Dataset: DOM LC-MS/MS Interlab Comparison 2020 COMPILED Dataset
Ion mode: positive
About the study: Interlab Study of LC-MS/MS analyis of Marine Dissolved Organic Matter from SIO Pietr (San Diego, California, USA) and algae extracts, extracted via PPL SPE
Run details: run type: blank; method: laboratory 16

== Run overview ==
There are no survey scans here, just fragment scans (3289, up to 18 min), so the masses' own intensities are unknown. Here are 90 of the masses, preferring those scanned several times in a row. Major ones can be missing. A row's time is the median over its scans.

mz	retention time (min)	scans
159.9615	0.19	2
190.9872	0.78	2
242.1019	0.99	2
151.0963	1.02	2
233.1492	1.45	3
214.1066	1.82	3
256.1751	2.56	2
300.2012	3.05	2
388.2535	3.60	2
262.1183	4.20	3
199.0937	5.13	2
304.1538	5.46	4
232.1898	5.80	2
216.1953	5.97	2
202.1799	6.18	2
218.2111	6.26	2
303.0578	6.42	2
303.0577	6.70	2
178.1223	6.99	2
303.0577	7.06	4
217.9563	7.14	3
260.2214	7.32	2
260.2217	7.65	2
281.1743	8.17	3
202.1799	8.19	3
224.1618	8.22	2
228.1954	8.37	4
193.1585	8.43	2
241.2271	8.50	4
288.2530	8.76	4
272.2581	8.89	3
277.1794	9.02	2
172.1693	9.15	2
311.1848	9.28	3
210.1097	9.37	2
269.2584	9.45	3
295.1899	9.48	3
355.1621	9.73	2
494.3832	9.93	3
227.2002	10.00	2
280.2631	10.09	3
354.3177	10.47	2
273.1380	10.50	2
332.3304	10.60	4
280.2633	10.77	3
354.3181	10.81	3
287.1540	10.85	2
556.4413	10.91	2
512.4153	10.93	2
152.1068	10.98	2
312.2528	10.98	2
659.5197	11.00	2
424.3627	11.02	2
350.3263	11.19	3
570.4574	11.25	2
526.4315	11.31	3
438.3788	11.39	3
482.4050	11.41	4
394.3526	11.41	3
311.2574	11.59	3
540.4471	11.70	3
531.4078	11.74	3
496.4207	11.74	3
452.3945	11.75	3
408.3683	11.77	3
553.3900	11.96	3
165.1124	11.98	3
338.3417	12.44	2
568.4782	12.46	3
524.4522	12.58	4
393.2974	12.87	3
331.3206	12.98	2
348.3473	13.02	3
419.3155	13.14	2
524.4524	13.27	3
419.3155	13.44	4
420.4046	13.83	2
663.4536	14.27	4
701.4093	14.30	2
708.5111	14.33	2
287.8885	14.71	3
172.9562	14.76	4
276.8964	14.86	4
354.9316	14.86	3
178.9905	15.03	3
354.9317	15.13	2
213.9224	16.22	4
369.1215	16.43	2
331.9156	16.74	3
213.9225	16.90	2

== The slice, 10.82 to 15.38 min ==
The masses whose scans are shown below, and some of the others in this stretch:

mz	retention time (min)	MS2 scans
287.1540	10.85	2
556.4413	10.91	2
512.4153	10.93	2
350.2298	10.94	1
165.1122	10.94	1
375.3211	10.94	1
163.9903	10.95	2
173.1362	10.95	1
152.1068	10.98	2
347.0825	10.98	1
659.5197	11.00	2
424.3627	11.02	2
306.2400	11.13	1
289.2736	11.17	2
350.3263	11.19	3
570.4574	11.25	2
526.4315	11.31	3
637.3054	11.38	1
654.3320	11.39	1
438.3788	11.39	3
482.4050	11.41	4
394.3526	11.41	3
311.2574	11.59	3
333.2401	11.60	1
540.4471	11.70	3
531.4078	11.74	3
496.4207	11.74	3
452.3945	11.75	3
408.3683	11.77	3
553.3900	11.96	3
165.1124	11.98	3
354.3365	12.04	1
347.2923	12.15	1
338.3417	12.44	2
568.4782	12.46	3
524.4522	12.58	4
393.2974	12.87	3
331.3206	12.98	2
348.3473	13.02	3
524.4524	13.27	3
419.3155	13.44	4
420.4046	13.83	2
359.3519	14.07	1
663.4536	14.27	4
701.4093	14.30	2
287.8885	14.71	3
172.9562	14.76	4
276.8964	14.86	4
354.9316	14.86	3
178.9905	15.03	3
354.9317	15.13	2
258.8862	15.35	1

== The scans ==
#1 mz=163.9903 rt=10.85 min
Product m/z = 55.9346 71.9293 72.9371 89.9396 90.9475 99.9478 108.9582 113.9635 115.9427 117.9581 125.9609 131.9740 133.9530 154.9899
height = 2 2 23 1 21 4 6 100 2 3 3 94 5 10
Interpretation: Reads as inorganic or metal-containing ion. Estimated probability 0.80.

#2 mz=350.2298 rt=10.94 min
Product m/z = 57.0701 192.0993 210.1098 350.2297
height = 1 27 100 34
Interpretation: Ion C18H33NNaO4+, likely [M+Na]+ of C18H33NO4; structure open. Estimated probability 0.77.
Fragment ions:
  192.0993 C9H15NNaO2+
  210.1098 C9H17NNaO3+
  350.2297 precursor

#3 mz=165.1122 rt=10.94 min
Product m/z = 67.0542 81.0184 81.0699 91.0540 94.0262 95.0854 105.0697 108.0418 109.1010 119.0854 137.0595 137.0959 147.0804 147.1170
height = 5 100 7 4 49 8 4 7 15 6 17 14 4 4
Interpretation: Candidate ion formulas, none certain: C7H17O4+, score 0.56. Top candidate: [M+H]+ of C7H16O4. Under C7H17O4+: assigned product ions: 81.0699 C6H9+, 67.0542 C5H7+.

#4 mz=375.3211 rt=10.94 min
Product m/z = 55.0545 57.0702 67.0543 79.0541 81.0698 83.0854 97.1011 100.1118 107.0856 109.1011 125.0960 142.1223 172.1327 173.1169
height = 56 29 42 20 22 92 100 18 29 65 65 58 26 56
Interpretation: Tentative composition C20H43N2O4+. Another ion of the same compound would help confirm this. Estimated probability 0.77.
Fragment ions:
  55.0545 C4H7+
  57.0702 C4H9+
  67.0543 C5H7+
  79.0541 C6H7+
  81.0698 C6H9+
  83.0854 C6H11+
  97.1011 C7H13+
  100.1118 C6H14N+
  107.0856 C8H11+
  109.1011 C8H13+
  125.0960 C8H13O+
  142.1223 C8H16NO+
  172.1327 C9H18NO2+
  173.1169 C9H17O3+

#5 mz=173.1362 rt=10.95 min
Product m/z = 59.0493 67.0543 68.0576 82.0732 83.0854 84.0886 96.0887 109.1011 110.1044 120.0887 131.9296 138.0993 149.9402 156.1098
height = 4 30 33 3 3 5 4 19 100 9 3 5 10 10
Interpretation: The ion is C9H18NO2+. What was isolated is the M+1 isotope of that ion.

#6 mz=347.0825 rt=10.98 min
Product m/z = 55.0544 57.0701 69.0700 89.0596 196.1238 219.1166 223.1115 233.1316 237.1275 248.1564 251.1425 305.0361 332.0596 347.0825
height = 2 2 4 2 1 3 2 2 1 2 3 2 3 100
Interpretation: Tentative composition C11H23O8S2+. Estimated probability 0.58.
Fragment ions:
  55.0544 C4H7+
  57.0701 C4H9+
  69.0700 C5H9+
  89.0596 C4H9O2+
  305.0361 C8H17O8S2+ loss of C3H6
  347.0825 precursor
Candidates for C11H22O8S2 [M+H]+, with the chance of each:
  10,11-disulfoundecanoic acid, O=C(O)CCCCCCCCC(CS(=O)(=O)O)S(=O)(=O)O: 38%
  other: 62%

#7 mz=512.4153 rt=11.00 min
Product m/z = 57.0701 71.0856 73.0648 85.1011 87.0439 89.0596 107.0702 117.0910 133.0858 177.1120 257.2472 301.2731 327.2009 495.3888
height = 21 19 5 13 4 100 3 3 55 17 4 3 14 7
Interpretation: Tentatively Dodecylheptaglycol, CCCCCCCCCCCCOCCOCCOCCOCCOCCOCCOCCO or a related isomer (C26H54O8, [M+NH4]+). Estimated probability 0.53.
Fragment ions:
  57.0701 C4H9+
  71.0856 C5H11+
  73.0648 C4H9O+
  85.1011 C6H13+
  87.0439 C4H7O2+
  89.0596 C4H9O2+
  133.0858 C6H13O3+
  177.1120 C8H17O4+
  327.2009 C14H31O8+
  495.3888 C26H55O8+ loss of NH3
Candidates for C26H54O8 [M+NH4]+, with the chance of each:
  Dodecylheptaglycol, CCCCCCCCCCCCOCCOCCOCCOCCOCCOCCOCCO: 43%
  other: 57%

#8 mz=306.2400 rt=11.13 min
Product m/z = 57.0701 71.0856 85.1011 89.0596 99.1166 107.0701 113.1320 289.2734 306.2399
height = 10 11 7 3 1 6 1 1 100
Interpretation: Unknown.

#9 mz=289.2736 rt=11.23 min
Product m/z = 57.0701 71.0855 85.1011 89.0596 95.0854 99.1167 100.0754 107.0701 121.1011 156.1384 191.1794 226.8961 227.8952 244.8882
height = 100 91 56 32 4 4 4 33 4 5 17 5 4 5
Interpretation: Ion C17H37O3+, likely [M+H]+ of C17H36O3; structure open. Estimated probability 0.97. Likely class: Organooxygen compounds.
Fragment ions:
  57.0701 C4H9+
  71.0855 C5H11+
  85.1011 C6H13+
  99.1167 C7H15+
  107.0701 C4H11O3+
  191.1794 C14H23+
Candidates for C17H36O3 [M+H]+, with the chance of each:
  2-(2-tridecoxyethoxy)ethanol, CCCCCCCCCCCCCOCCOCCO: 27%
  other: 73%

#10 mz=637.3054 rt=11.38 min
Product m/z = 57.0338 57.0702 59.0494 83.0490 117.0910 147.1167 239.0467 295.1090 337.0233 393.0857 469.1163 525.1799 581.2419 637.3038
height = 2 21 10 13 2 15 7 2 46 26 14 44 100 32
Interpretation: Tentatively CC(C)(C)c1ccc(OP2(=O)OCC3(CO2)COP(=O)(Oc2ccc(C(C)(C)C)cc2C(C)(C)C)OC3)c(C(C)(C)C)c1 (C33H50O8P2, [M+H]+). Estimated probability 0.65. Likely class: Organic phosphoric acids and derivatives.
Fragment ions:
  57.0702 C4H9+
  59.0494 C3H7O+
  83.0490 C5H7O+
  147.1167 C11H15+
  239.0467 C11H12O4P+
  337.0233 C11H15O8P2+
  393.0857 C15H23O8P2+
  469.1163 C21H27O8P2+
  525.1799 C25H35O8P2+
  581.2419 C29H43O8P2+ loss of C4H8
  637.3038 precursor
Candidates for C33H50O8P2 [M+H]+, with the chance of each:
  CC(C)(C)c1ccc(OP2(=O)OCC3(CO2)COP(=O)(Oc2ccc(C(C)(C)C)cc2C(C)(C)C)OC3)c(C(C)(C)C)c1: 65%
  other: 35%

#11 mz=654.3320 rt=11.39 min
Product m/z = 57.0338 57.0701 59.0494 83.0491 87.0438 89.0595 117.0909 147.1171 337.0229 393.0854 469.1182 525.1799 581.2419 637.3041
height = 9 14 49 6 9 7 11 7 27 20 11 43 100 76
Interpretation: Appears at about the same time as scan 10, and the two masses fit one molecule, C33H50O8P2, as [M+H]+ there and [M+NH4]+ here. That would make the ion C33H54NO8P2+.
Fragment ions:
  57.0338 C3H5O+
  57.0701 C4H9+
  59.0494 C3H7O+
  83.0491 C5H7O+
  87.0438 C4H7O2+
  117.0909 C6H13O2+
  147.1171 C11H15+
  337.0229 C11H15O8P2+
  393.0854 C15H23O8P2+
  469.1182 C21H27O8P2+
  525.1799 C25H35O8P2+
  581.2419 C29H43O8P2+ loss of C4H11N
  637.3041 C33H51O8P2+ loss of NH3
Candidates for C33H50O8P2 [M+NH4]+, with the chance of each:
  CC(C)(C)c1ccc(OP2(=O)OCC3(CO2)COP(=O)(Oc2ccc(C(C)(C)C)cc2C(C)(C)C)OC3)c(C(C)(C)C)c1: 25%
  other: 75%

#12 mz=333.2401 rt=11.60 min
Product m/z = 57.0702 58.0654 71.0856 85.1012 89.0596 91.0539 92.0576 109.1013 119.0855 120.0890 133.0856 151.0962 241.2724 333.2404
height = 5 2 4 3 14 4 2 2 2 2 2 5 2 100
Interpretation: The ion is C19H34NaO3+. Another ion of the same compound would help confirm this. Estimated probability 0.95.
Fragment ions:
  57.0702 C4H9+
  71.0856 C5H11+
  85.1012 C6H13+
  91.0539 C7H7+
  109.1013 C8H13+
  119.0855 C9H11+
  333.2404 precursor

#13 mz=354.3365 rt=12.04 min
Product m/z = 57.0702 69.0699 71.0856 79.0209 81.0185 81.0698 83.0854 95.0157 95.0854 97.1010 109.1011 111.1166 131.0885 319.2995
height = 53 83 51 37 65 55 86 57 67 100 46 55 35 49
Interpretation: The ion is C22H44NO2+. Estimated probability 1.00.
Fragment ions:
  57.0702 C4H9+
  69.0699 C5H9+
  71.0856 C5H11+
  81.0698 C6H9+
  83.0854 C6H11+
  95.0854 C7H11+
  97.1010 C7H13+
  109.1011 C8H13+
  111.1166 C8H15+
  319.2995 C22H39O+ loss of H2O + NH3

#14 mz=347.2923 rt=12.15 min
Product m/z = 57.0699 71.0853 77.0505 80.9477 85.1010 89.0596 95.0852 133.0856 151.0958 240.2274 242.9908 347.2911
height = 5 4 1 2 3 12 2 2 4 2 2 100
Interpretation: Unknown.

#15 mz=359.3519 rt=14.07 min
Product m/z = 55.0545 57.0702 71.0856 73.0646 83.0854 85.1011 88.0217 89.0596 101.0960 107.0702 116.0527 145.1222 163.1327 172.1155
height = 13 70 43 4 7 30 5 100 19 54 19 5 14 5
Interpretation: The ion is C22H47O3+. Estimated probability 1.00. Likely class: Organooxygen compounds.
Fragment ions:
  55.0545 C4H7+
  57.0702 C4H9+
  71.0856 C5H11+
  83.0854 C6H11+
  85.1011 C6H13+
  101.0960 C6H13O+
  107.0702 C4H11O3+
  145.1222 C8H17O2+
  163.1327 C8H19O3+

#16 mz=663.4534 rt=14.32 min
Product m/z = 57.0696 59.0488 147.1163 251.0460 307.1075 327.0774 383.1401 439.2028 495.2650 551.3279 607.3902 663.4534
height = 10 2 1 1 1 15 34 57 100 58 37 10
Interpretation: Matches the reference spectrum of Tris(2,4-di-tert-butylphenyl)phosphate. Formula C42H63O4P, ion [M+H]+, structure CC(C)(C)c1ccc(OP(=O)(Oc2ccc(C(C)(C)C)cc2C(C)(C)C)Oc2ccc(C(C)(C)C)cc2C(C)(C)C)c(C(C)(C)C)c1.
Fragment ions:
  383.1401 C22H24O4P+
  439.2028 C26H32O4P+
  495.2650 C30H40O4P+
  551.3279 C34H48O4P+
  607.3902 C38H56O4P+ loss of C4H8
  663.4534 precursor

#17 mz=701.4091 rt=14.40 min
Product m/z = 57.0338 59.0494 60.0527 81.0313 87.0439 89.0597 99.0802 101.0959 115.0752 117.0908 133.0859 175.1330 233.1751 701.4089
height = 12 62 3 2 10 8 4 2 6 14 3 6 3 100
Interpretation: Elutes with scan 16, and the two masses fit one molecule, C42H63O4P, as [M+H]+ there and [M+K]+ here. Tentatively Tris(2,4-di-tert-butylphenyl)phosphate, CC(C)(C)c1ccc(OP(=O)(Oc2ccc(C(C)(C)C)cc2C(C)(C)C)Oc2ccc(C(C)(C)C)cc2C(C)(C)C)c(C(C)(C)C)c1 (C42H63O4P, [M+K]+). Another ion of the same compound would help confirm this. Estimated probability 0.51.
Fragment ions:
  57.0338 C3H5O+
  59.0494 C3H7O+
  99.0802 C6H11O+
  701.4089 precursor

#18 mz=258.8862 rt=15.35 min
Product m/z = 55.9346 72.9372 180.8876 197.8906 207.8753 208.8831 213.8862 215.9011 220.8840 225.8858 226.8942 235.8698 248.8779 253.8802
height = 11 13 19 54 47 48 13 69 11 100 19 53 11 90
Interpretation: Reads as inorganic or metal-containing ion. Estimated probability 0.80.

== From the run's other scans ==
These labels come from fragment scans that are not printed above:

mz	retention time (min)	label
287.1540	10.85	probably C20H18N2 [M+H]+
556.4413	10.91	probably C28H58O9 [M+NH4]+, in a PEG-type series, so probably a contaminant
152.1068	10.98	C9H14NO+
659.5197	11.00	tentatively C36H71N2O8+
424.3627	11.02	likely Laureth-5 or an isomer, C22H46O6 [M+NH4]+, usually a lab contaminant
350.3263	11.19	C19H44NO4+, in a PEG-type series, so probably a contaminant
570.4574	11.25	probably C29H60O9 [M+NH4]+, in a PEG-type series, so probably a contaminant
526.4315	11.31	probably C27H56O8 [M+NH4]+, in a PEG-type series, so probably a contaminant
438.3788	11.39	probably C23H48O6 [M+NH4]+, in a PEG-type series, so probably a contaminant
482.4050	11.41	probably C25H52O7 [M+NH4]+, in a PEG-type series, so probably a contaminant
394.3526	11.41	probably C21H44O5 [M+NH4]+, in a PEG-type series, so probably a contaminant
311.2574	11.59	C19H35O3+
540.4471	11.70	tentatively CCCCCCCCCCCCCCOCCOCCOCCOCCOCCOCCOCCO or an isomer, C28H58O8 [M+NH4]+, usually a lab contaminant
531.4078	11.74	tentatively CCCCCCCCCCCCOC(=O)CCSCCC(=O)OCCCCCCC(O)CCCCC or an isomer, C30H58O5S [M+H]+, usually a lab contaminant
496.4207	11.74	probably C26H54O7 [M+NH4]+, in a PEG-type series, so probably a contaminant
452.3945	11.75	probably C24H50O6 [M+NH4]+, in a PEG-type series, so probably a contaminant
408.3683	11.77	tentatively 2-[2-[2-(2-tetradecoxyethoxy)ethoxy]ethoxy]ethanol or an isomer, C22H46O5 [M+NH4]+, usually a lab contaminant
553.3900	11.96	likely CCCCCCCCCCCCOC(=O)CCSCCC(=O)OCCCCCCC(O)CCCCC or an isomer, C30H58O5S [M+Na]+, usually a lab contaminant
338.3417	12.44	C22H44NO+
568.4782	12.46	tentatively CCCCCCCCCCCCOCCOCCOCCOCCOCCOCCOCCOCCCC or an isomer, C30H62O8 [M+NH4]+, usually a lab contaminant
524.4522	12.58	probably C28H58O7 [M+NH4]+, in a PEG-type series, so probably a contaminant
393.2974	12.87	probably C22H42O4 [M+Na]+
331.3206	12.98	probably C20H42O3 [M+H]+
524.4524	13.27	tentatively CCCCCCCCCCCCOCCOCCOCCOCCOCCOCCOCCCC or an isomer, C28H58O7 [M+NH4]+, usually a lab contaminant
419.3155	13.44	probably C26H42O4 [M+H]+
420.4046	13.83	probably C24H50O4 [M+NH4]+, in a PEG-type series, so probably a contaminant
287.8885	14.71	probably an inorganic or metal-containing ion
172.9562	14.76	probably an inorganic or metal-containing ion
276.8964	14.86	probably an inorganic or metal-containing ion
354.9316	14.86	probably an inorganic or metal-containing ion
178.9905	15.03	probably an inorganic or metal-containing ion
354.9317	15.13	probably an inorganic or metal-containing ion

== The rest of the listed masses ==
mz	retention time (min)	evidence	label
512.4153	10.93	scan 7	tentatively Dodecylheptaglycol or an isomer, C26H54O8 [M+NH4]+, usually a lab contaminant
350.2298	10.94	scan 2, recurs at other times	probably C18H33NO4 [M+Na]+ (perhaps background, or a peak's tail)
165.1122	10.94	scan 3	unknown
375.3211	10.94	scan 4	tentatively C20H43N2O4+
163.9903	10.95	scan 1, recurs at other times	probably an inorganic or metal-containing ion (perhaps background, or a peak's tail)
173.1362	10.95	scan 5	perhaps an isotope peak of C9H18NO2+
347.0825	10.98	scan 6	tentatively C11H23O8S2+
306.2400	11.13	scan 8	unknown
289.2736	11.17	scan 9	probably C17H36O3 [M+H]+
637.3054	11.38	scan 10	tentatively CC(C)(C)c1ccc(OP2(=O)OCC3(CO2)COP(=O)(Oc2ccc(C(C)(C)C)cc2C(C)(C)C)OC3)c(C(C)(C)C)c1, C33H50O8P2 [M+H]+, usually a lab contaminant
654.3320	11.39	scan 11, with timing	probably [M+NH4]+ of the molecule that gives 637.3054 (C33H50O8P2), usually a lab contaminant
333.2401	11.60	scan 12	probably C19H34NaO3+
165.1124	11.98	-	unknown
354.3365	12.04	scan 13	C22H44NO2+
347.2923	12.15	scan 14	unknown
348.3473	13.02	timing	probably [M+NH4]+ of the molecule that gives 331.3206 (C20H42O3)
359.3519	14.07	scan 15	C22H47O3+
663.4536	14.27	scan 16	putatively Tris(2,4-di-tert-butylphenyl)phosphate, C42H63O4P [M+H]+, usually a lab contaminant
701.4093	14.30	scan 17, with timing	probably [M+K]+ of the molecule that gives 663.4536 (putatively Tris(2,4-di-tert-butylphenyl)phosphate), usually a lab contaminant
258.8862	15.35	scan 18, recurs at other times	probably an inorganic or metal-containing ion (perhaps background, or a peak's tail)

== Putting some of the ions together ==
- At 11.38 min, 2 masses probably come from one molecule, tentatively CC(C)(C)c1ccc(OP2(=O)OCC3(CO2)COP(=O)(Oc2ccc(C(C)(C)C)cc2C(C)(C)C)OC3)c(C(C)(C)C)c1 (C33H50O8P2), usually a lab contaminant: 637.3054 [M+H]+ and 654.3320 [M+NH4]+.
- At 12.98 min, 2 masses probably come from one molecule, C20H42O3: 331.3206 [M+H]+ and 348.3473 [M+NH4]+.
- At 14.27 min, 2 masses probably come from one molecule, putatively Tris(2,4-di-tert-butylphenyl)phosphate (C42H63O4P), usually a lab contaminant: 663.4536 [M+H]+ and 701.4093 [M+K]+.